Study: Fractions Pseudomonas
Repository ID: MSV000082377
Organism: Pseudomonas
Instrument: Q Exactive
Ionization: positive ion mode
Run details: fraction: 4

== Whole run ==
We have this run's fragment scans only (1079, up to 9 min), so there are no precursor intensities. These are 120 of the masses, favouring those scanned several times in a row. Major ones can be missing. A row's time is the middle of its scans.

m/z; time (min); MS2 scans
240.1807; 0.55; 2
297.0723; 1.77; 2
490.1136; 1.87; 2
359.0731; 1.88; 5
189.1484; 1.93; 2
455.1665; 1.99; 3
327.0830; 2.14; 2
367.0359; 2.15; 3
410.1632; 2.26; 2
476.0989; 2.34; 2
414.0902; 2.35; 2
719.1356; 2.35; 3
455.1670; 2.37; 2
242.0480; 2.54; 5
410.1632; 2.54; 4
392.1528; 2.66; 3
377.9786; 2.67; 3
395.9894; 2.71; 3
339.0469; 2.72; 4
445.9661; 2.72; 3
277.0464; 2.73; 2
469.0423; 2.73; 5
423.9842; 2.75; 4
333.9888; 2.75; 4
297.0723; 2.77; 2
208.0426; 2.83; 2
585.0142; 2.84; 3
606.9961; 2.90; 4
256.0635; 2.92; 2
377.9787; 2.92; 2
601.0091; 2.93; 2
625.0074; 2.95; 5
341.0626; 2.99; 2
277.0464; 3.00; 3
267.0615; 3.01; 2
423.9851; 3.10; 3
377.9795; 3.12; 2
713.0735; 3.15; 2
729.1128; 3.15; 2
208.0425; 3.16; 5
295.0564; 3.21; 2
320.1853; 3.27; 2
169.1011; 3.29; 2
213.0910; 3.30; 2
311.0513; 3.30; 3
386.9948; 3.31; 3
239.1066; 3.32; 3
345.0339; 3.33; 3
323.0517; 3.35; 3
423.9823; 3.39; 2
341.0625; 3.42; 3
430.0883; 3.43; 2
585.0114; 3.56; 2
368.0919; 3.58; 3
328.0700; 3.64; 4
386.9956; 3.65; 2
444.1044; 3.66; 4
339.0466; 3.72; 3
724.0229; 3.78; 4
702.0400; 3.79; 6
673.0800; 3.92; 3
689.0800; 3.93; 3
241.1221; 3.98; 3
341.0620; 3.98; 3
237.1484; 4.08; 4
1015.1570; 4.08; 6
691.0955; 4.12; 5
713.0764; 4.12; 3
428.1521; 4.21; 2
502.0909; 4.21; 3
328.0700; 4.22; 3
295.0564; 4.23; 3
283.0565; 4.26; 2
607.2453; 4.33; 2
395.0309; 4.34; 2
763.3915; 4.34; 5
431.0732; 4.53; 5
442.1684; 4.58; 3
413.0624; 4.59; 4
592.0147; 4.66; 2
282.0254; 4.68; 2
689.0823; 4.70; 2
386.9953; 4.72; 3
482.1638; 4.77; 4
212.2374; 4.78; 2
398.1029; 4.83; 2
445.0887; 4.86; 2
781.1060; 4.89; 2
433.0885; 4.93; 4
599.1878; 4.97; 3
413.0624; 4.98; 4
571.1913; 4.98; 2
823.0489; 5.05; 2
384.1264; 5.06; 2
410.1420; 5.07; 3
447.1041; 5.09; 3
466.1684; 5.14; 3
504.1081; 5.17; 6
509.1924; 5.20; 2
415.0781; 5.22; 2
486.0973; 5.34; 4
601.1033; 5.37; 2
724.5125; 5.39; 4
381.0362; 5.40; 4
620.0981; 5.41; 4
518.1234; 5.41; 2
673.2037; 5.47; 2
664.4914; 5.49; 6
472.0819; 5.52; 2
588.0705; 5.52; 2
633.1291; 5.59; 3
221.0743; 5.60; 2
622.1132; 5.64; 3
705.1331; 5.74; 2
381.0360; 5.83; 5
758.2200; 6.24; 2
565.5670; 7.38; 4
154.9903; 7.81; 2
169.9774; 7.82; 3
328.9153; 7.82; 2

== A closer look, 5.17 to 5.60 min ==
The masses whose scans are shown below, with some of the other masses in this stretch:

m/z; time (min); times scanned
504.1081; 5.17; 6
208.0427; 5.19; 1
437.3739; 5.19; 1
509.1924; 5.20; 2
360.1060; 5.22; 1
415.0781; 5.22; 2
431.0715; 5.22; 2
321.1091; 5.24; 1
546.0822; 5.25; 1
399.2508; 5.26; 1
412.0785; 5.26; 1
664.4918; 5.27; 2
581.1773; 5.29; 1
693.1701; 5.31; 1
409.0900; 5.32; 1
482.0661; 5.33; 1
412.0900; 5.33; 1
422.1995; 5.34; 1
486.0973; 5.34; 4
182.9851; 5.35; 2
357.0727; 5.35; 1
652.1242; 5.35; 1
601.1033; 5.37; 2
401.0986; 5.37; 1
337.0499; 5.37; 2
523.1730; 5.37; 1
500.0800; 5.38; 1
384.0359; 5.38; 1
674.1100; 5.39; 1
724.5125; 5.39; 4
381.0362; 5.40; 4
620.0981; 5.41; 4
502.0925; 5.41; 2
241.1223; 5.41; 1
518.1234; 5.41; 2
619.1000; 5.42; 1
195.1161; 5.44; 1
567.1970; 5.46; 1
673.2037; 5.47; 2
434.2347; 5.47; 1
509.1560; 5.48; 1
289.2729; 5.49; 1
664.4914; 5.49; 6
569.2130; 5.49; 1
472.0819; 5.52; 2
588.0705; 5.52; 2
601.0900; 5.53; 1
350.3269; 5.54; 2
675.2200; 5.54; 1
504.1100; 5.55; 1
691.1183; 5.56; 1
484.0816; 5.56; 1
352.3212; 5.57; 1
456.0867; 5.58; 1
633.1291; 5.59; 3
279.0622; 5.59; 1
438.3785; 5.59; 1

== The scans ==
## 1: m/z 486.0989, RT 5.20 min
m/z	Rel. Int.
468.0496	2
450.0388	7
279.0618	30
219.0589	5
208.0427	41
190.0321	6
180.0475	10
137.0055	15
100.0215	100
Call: Best ion formula, uncertain: C23H24N3O3S3+. (p = 0.64).
Peak formulas, by exact mass:
m/z 100.0215 C4H6NS+
m/z 137.0055 C7H5OS+
m/z 180.0475 C9H10NOS+
m/z 190.0321 C10H8NOS+
m/z 208.0427 C10H10NO2S+
m/z 219.0589 C11H11N2OS+
m/z 279.0618 C13H15N2OS2+

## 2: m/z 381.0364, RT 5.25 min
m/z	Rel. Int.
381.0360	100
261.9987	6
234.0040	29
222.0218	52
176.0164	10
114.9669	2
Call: Formula candidates: C19H13N2O3S2+, score 0.38; C13H14N2NaO8S+, score 0.11.

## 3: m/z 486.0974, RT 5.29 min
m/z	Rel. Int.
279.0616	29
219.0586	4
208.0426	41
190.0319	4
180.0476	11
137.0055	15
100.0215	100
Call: Best ion formula, uncertain: C23H24N3O3S3+. (p = 0.64).
Peak formulas, by exact mass:
m/z 100.0215 C4H6NS+
m/z 137.0055 C7H5OS+
m/z 180.0476 C9H10NOS+
m/z 190.0319 C10H8NOS+
m/z 208.0426 C10H10NO2S+
m/z 279.0616 C13H15N2OS2+

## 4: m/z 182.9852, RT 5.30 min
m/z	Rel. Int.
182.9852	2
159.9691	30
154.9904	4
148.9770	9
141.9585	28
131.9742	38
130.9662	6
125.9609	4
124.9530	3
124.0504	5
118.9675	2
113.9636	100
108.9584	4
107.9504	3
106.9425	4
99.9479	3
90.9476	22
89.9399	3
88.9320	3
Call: Reads as inorganic or metal-containing ion. (p = 0.80)

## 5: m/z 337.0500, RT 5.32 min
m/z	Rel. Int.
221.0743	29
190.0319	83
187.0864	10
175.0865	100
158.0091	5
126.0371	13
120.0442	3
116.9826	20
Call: Formula candidates: C14H13N2O6S+, score 0.20.

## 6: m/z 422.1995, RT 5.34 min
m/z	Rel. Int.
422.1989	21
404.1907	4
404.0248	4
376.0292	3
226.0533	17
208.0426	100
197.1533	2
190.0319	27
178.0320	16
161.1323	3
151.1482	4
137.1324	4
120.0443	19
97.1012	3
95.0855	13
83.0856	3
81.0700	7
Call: Best ion formula, uncertain: C22H32NO5S+. (p = 0.79).
Peak formulas, by exact mass:
m/z 81.0700 C6H9+
m/z 95.0855 C7H11+
m/z 120.0443 C7H6NO+
m/z 137.1324 C10H17+
m/z 178.0320 C9H8NOS+
m/z 190.0319 C10H8NOS+
m/z 208.0426 C10H10NO2S+
m/z 226.0533 C10H12NO3S+
m/z 404.1907 C22H30NO4S+ (H2O lost)
m/z 422.1989 C22H32NO5S+ precursor
Chance of each structure for C22H31NO5S [M+H]+:
Latrunculin, CC1=CC(=O)OC2CC(CCC(C)C=CC=CCC1)OC(O)(C1CSC(=O)N1)C2 0.22
something else 0.78

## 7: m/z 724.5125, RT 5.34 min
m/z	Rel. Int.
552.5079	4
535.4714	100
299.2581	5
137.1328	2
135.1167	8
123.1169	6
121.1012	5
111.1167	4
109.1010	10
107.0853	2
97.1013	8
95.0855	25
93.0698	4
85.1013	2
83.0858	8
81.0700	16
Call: PG 31:1, C37H71O10P, [M+NH4]+; phosphatidylglycerol (or its isomer BMP) by its class-specific fragments. Only the total of carbons and double bonds is known.
Peak formulas, by exact mass:
m/z 81.0700 C6H9+
m/z 83.0858 C6H11+
m/z 93.0698 C7H9+
m/z 95.0855 C7H11+
m/z 97.1013 C7H13+
m/z 109.1010 C8H13+
m/z 111.1167 C8H15+
m/z 121.1012 C9H13+
m/z 123.1169 C9H15+
m/z 135.1167 C10H15+
m/z 299.2581 C18H35O3+
m/z 535.4714 C34H63O4+

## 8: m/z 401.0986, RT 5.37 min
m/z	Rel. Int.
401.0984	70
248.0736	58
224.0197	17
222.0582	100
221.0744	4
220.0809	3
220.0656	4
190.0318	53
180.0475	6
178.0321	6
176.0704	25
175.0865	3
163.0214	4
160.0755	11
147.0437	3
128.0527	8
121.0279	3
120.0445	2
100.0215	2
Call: C20H21N2O3S2+; most likely C20H20N2O3S2 as [M+H]+. No structure assigned. (p = 0.93).
Peak formulas, by exact mass:
m/z 128.0527 C6H10NS+
m/z 160.0755 C10H10NO+
m/z 176.0704 C10H10NO2+
m/z 178.0321 C9H8NOS+
m/z 180.0475 C9H10NOS+
m/z 190.0318 C10H8NOS+
m/z 221.0744 C11H13N2OS+
m/z 222.0582 C11H12NO2S+
m/z 224.0197 C10H10NOS2+
m/z 248.0736 C13H14NO2S+
m/z 401.0984 C20H21N2O3S2+ precursor

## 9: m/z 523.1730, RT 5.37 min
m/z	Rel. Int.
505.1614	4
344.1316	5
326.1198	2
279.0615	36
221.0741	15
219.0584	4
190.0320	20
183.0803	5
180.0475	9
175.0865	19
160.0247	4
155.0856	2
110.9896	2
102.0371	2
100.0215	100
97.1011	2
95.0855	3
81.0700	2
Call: Formula candidates: C24H31N2O9S+, score 0.14.

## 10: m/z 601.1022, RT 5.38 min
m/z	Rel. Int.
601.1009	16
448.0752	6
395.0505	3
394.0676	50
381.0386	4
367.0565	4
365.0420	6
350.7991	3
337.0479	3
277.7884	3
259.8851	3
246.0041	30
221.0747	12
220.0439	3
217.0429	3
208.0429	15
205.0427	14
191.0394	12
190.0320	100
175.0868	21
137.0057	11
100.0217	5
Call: Best ion formula, uncertain: C30H25N4O4S3+. (p = 0.71).
Peak formulas, by exact mass:
m/z 100.0217 C4H6NS+
m/z 137.0057 C7H5OS+
m/z 175.0868 C10H11N2O+
m/z 190.0320 C10H8NOS+
m/z 191.0394 C8H7N4S+
m/z 205.0427 C10H9N2OS+
m/z 208.0429 C10H10NO2S+
m/z 221.0747 C11H13N2OS+
m/z 246.0041 C12H8NOS2+
m/z 448.0752 C26H14N3O3S+
m/z 601.1009 C30H25N4O4S3+ precursor

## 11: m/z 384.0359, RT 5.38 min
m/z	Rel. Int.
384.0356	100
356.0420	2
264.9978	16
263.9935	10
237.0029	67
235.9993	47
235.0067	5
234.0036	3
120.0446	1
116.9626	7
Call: Formula candidates: C13H15NNaO9S+, score 0.24.

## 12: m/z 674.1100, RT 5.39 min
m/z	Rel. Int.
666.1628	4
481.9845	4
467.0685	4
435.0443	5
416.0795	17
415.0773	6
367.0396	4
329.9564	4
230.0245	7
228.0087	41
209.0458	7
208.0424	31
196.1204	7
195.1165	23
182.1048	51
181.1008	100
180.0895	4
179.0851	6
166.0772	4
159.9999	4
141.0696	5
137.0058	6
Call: Not annotated.

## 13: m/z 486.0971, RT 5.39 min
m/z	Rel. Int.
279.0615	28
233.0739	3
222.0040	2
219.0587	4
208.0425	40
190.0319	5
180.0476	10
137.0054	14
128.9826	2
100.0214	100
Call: Best ion formula, uncertain: C23H24N3O3S3+. (p = 0.64).
Peak formulas, by exact mass:
m/z 100.0214 C4H6NS+
m/z 137.0054 C7H5OS+
m/z 180.0476 C9H10NOS+
m/z 190.0319 C10H8NOS+
m/z 208.0425 C10H10NO2S+
m/z 279.0615 C13H15N2OS2+

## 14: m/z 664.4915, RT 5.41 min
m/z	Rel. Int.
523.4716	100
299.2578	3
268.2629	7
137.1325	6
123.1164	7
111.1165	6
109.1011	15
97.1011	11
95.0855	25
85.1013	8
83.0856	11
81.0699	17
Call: phosphatidylethanolamine; PE 30:0; C35H70NO8P; [M+H]+. Sum composition; the individual chains are not resolved.
Peak formulas, by exact mass:
m/z 81.0699 C6H9+
m/z 83.0856 C6H11+
m/z 85.1013 C6H13+
m/z 95.0855 C7H11+
m/z 97.1011 C7H13+
m/z 109.1011 C8H13+
m/z 111.1165 C8H15+
m/z 123.1164 C9H15+
m/z 137.1325 C10H17+
m/z 268.2629 C17H34NO+
m/z 523.4716 C33H63O4+

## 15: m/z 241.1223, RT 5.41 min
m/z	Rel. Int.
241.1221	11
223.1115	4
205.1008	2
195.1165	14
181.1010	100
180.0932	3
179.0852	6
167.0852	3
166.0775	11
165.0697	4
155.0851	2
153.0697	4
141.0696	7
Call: The ion is C16H17O2+. May be an in-source fragment. (p = 1.00).
Peak formulas, by exact mass:
m/z 141.0696 C11H9+
m/z 165.0697 C13H9+ (C3H8O2 lost)
m/z 166.0775 C13H10+•
m/z 179.0852 C14H11+ (C2H6O2 lost)
m/z 181.1010 C14H13+ (C2H4O2 lost)
m/z 195.1165 C15H15+ (CH2O2 lost)
m/z 241.1221 C16H17O2+ precursor

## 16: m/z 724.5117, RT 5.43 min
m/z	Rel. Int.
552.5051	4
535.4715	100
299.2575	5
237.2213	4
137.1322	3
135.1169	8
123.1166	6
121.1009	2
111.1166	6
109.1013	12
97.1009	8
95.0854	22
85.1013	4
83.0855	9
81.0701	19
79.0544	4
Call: Level 3: PG 31:1 | C37H71O10P | [M+NH4]+.
Peak formulas, by exact mass:
m/z 79.0544 C6H7+
m/z 81.0701 C6H9+
m/z 83.0855 C6H11+
m/z 85.1013 C6H13+
m/z 95.0854 C7H11+
m/z 97.1009 C7H13+
m/z 109.1013 C8H13+
m/z 111.1166 C8H15+
m/z 123.1166 C9H15+
m/z 135.1169 C10H15+
m/z 237.2213 C16H29O+
m/z 299.2575 C18H35O3+
m/z 535.4715 C34H63O4+

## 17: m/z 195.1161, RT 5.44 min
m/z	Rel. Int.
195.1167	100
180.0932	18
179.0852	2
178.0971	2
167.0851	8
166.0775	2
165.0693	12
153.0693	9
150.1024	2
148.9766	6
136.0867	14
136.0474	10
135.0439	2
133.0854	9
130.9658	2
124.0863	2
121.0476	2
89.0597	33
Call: Best ion formula, uncertain: C15H15+. May be an in-source fragment.

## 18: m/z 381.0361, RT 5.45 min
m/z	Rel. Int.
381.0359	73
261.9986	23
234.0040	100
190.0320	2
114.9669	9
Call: Best ion formula, uncertain: C19H13N2O3S2+. (p = 0.67).
Peak formulas, by exact mass:
m/z 114.9669 C4H3S2+
m/z 234.0040 C11H8NOS2+
m/z 261.9986 C12H8NO2S2+
m/z 381.0359 C19H13N2O3S2+ precursor

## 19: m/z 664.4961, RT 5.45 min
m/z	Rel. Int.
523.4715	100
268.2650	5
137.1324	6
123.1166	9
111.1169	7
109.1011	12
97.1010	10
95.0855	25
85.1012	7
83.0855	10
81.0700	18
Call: By mass alone: 137.1324 C10H17+, 123.1166 C9H15+, 111.1169 C8H15+, 109.1011 C8H13+, 97.1010 C7H13+, 95.0855 C7H11+, 85.1012 C6H13+, 83.0855 C6H11+, 81.0700 C6H9+. Formula candidates: C35H70NO10+, score 0.18; C42H66NO5+, score 0.09.

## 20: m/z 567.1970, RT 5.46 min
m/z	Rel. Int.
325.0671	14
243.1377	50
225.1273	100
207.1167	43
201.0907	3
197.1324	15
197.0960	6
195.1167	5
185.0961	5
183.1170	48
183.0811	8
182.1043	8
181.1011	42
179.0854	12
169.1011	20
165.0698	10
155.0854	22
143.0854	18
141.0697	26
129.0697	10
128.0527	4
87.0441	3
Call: By mass alone: 169.1011 C13H13+, 155.0854 C12H11+, 143.0854 C11H11+, 141.0697 C11H9+, 129.0697 C10H9+. Formula candidates: C29H31N2O10+, score 0.13.

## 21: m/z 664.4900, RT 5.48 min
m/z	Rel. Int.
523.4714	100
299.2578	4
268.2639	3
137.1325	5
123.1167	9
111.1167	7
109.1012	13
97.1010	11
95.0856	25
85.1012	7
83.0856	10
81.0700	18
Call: [M+H]+ of PE 30:0, C35H70NO8P (rule-based lipid annotation).
Peak formulas, by exact mass:
m/z 81.0700 C6H9+
m/z 83.0856 C6H11+
m/z 85.1012 C6H13+
m/z 95.0856 C7H11+
m/z 97.1010 C7H13+
m/z 109.1012 C8H13+
m/z 111.1167 C8H15+
m/z 123.1167 C9H15+
m/z 137.1325 C10H17+
m/z 523.4714 C33H63O4+

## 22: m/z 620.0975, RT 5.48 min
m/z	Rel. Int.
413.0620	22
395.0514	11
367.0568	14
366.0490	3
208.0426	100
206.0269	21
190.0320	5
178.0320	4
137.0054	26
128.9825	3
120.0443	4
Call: Best ion formula, uncertain: C30H26N3O6S3+. (p = 0.55).
Peak formulas, by exact mass:
m/z 120.0443 C7H6NO+
m/z 137.0054 C7H5OS+
m/z 190.0320 C10H8NOS+
m/z 206.0269 C10H8NO2S+
m/z 208.0426 C10H10NO2S+

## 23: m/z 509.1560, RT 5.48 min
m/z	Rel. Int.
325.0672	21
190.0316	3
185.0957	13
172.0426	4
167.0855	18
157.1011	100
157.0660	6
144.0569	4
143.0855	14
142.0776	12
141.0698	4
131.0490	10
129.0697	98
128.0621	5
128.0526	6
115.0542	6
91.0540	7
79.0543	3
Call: By mass alone: 157.1011 C12H13+, 143.0855 C11H11+, 129.0697 C10H9+, 115.0542 C9H7+, 91.0540 C7H7+.

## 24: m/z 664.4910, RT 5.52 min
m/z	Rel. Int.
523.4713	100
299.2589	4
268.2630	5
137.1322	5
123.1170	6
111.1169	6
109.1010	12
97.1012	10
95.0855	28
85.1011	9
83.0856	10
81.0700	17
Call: Lipid: PE 30:0 (C35H70NO8P, [M+H]+).
Peak formulas, by exact mass:
m/z 81.0700 C6H9+
m/z 83.0856 C6H11+
m/z 85.1011 C6H13+
m/z 95.0855 C7H11+
m/z 97.1012 C7H13+
m/z 109.1010 C8H13+
m/z 111.1169 C8H15+
m/z 123.1170 C9H15+
m/z 137.1322 C10H17+
m/z 268.2630 C17H34NO+
m/z 523.4713 C33H63O4+

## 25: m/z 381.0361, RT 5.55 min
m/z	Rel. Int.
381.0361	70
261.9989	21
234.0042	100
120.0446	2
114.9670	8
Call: Best ion formula, uncertain: C19H13N2O3S2+. (p = 0.67).
Peak formulas, by exact mass:
m/z 114.9670 C4H3S2+
m/z 234.0042 C11H8NOS2+
m/z 261.9989 C12H8NO2S2+
m/z 381.0361 C19H13N2O3S2+ precursor

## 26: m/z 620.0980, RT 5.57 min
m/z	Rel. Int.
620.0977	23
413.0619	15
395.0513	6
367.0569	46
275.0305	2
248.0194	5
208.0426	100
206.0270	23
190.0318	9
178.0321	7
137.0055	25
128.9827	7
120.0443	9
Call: Best ion formula, uncertain: C30H26N3O6S3+. (p = 0.55).
Peak formulas, by exact mass:
m/z 120.0443 C7H6NO+
m/z 137.0055 C7H5OS+
m/z 178.0321 C9H8NOS+
m/z 190.0318 C10H8NOS+
m/z 206.0270 C10H8NO2S+
m/z 208.0426 C10H10NO2S+
m/z 620.0977 C30H26N3O6S3+ precursor

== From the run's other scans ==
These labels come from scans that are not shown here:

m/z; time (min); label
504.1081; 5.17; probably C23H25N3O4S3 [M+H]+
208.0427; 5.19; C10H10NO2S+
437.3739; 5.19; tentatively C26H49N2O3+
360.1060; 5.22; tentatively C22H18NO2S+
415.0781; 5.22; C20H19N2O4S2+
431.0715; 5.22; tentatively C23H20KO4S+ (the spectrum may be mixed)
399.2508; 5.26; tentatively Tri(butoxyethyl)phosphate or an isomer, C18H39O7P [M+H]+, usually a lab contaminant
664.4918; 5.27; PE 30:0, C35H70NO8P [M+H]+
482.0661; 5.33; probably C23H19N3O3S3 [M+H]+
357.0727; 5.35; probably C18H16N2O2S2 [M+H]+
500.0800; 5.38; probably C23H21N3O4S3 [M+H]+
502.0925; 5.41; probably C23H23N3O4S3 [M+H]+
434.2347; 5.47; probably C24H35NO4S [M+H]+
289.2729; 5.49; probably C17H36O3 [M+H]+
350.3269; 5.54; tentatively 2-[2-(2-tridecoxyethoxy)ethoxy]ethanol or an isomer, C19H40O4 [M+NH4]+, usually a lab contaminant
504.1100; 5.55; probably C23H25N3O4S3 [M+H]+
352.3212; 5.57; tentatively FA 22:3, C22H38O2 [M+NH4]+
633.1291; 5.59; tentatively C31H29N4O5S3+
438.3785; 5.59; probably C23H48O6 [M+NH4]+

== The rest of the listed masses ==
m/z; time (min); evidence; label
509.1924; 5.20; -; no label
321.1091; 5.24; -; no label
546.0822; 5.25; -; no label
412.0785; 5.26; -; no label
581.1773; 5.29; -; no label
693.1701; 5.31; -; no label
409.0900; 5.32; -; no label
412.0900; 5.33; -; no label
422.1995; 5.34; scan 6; tentatively C22H32NO5S+
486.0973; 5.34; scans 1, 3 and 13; tentatively C23H24N3O3S3+
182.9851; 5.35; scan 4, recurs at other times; probably an inorganic or metal-containing ion (perhaps background, or a peak's tail)
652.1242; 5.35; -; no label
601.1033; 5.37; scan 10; tentatively C30H25N4O4S3+
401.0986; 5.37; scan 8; probably C20H20N2O3S2 [M+H]+
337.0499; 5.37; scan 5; no label
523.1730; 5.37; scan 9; no label
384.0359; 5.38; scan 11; no label
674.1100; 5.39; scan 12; no label
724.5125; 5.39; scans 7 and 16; PG 31:1 or its isomer BMP, C37H71O10P [M+NH4]+
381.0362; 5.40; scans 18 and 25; tentatively C19H13N2O3S2+
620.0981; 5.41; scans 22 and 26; tentatively C30H26N3O6S3+
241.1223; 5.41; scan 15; C16H17O2+
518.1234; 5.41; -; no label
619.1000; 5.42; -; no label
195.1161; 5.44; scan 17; tentatively C15H15+
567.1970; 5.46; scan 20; no label
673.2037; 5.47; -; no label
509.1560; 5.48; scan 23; no label
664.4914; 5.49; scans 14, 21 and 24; PE 30:0, C35H70NO8P [M+H]+
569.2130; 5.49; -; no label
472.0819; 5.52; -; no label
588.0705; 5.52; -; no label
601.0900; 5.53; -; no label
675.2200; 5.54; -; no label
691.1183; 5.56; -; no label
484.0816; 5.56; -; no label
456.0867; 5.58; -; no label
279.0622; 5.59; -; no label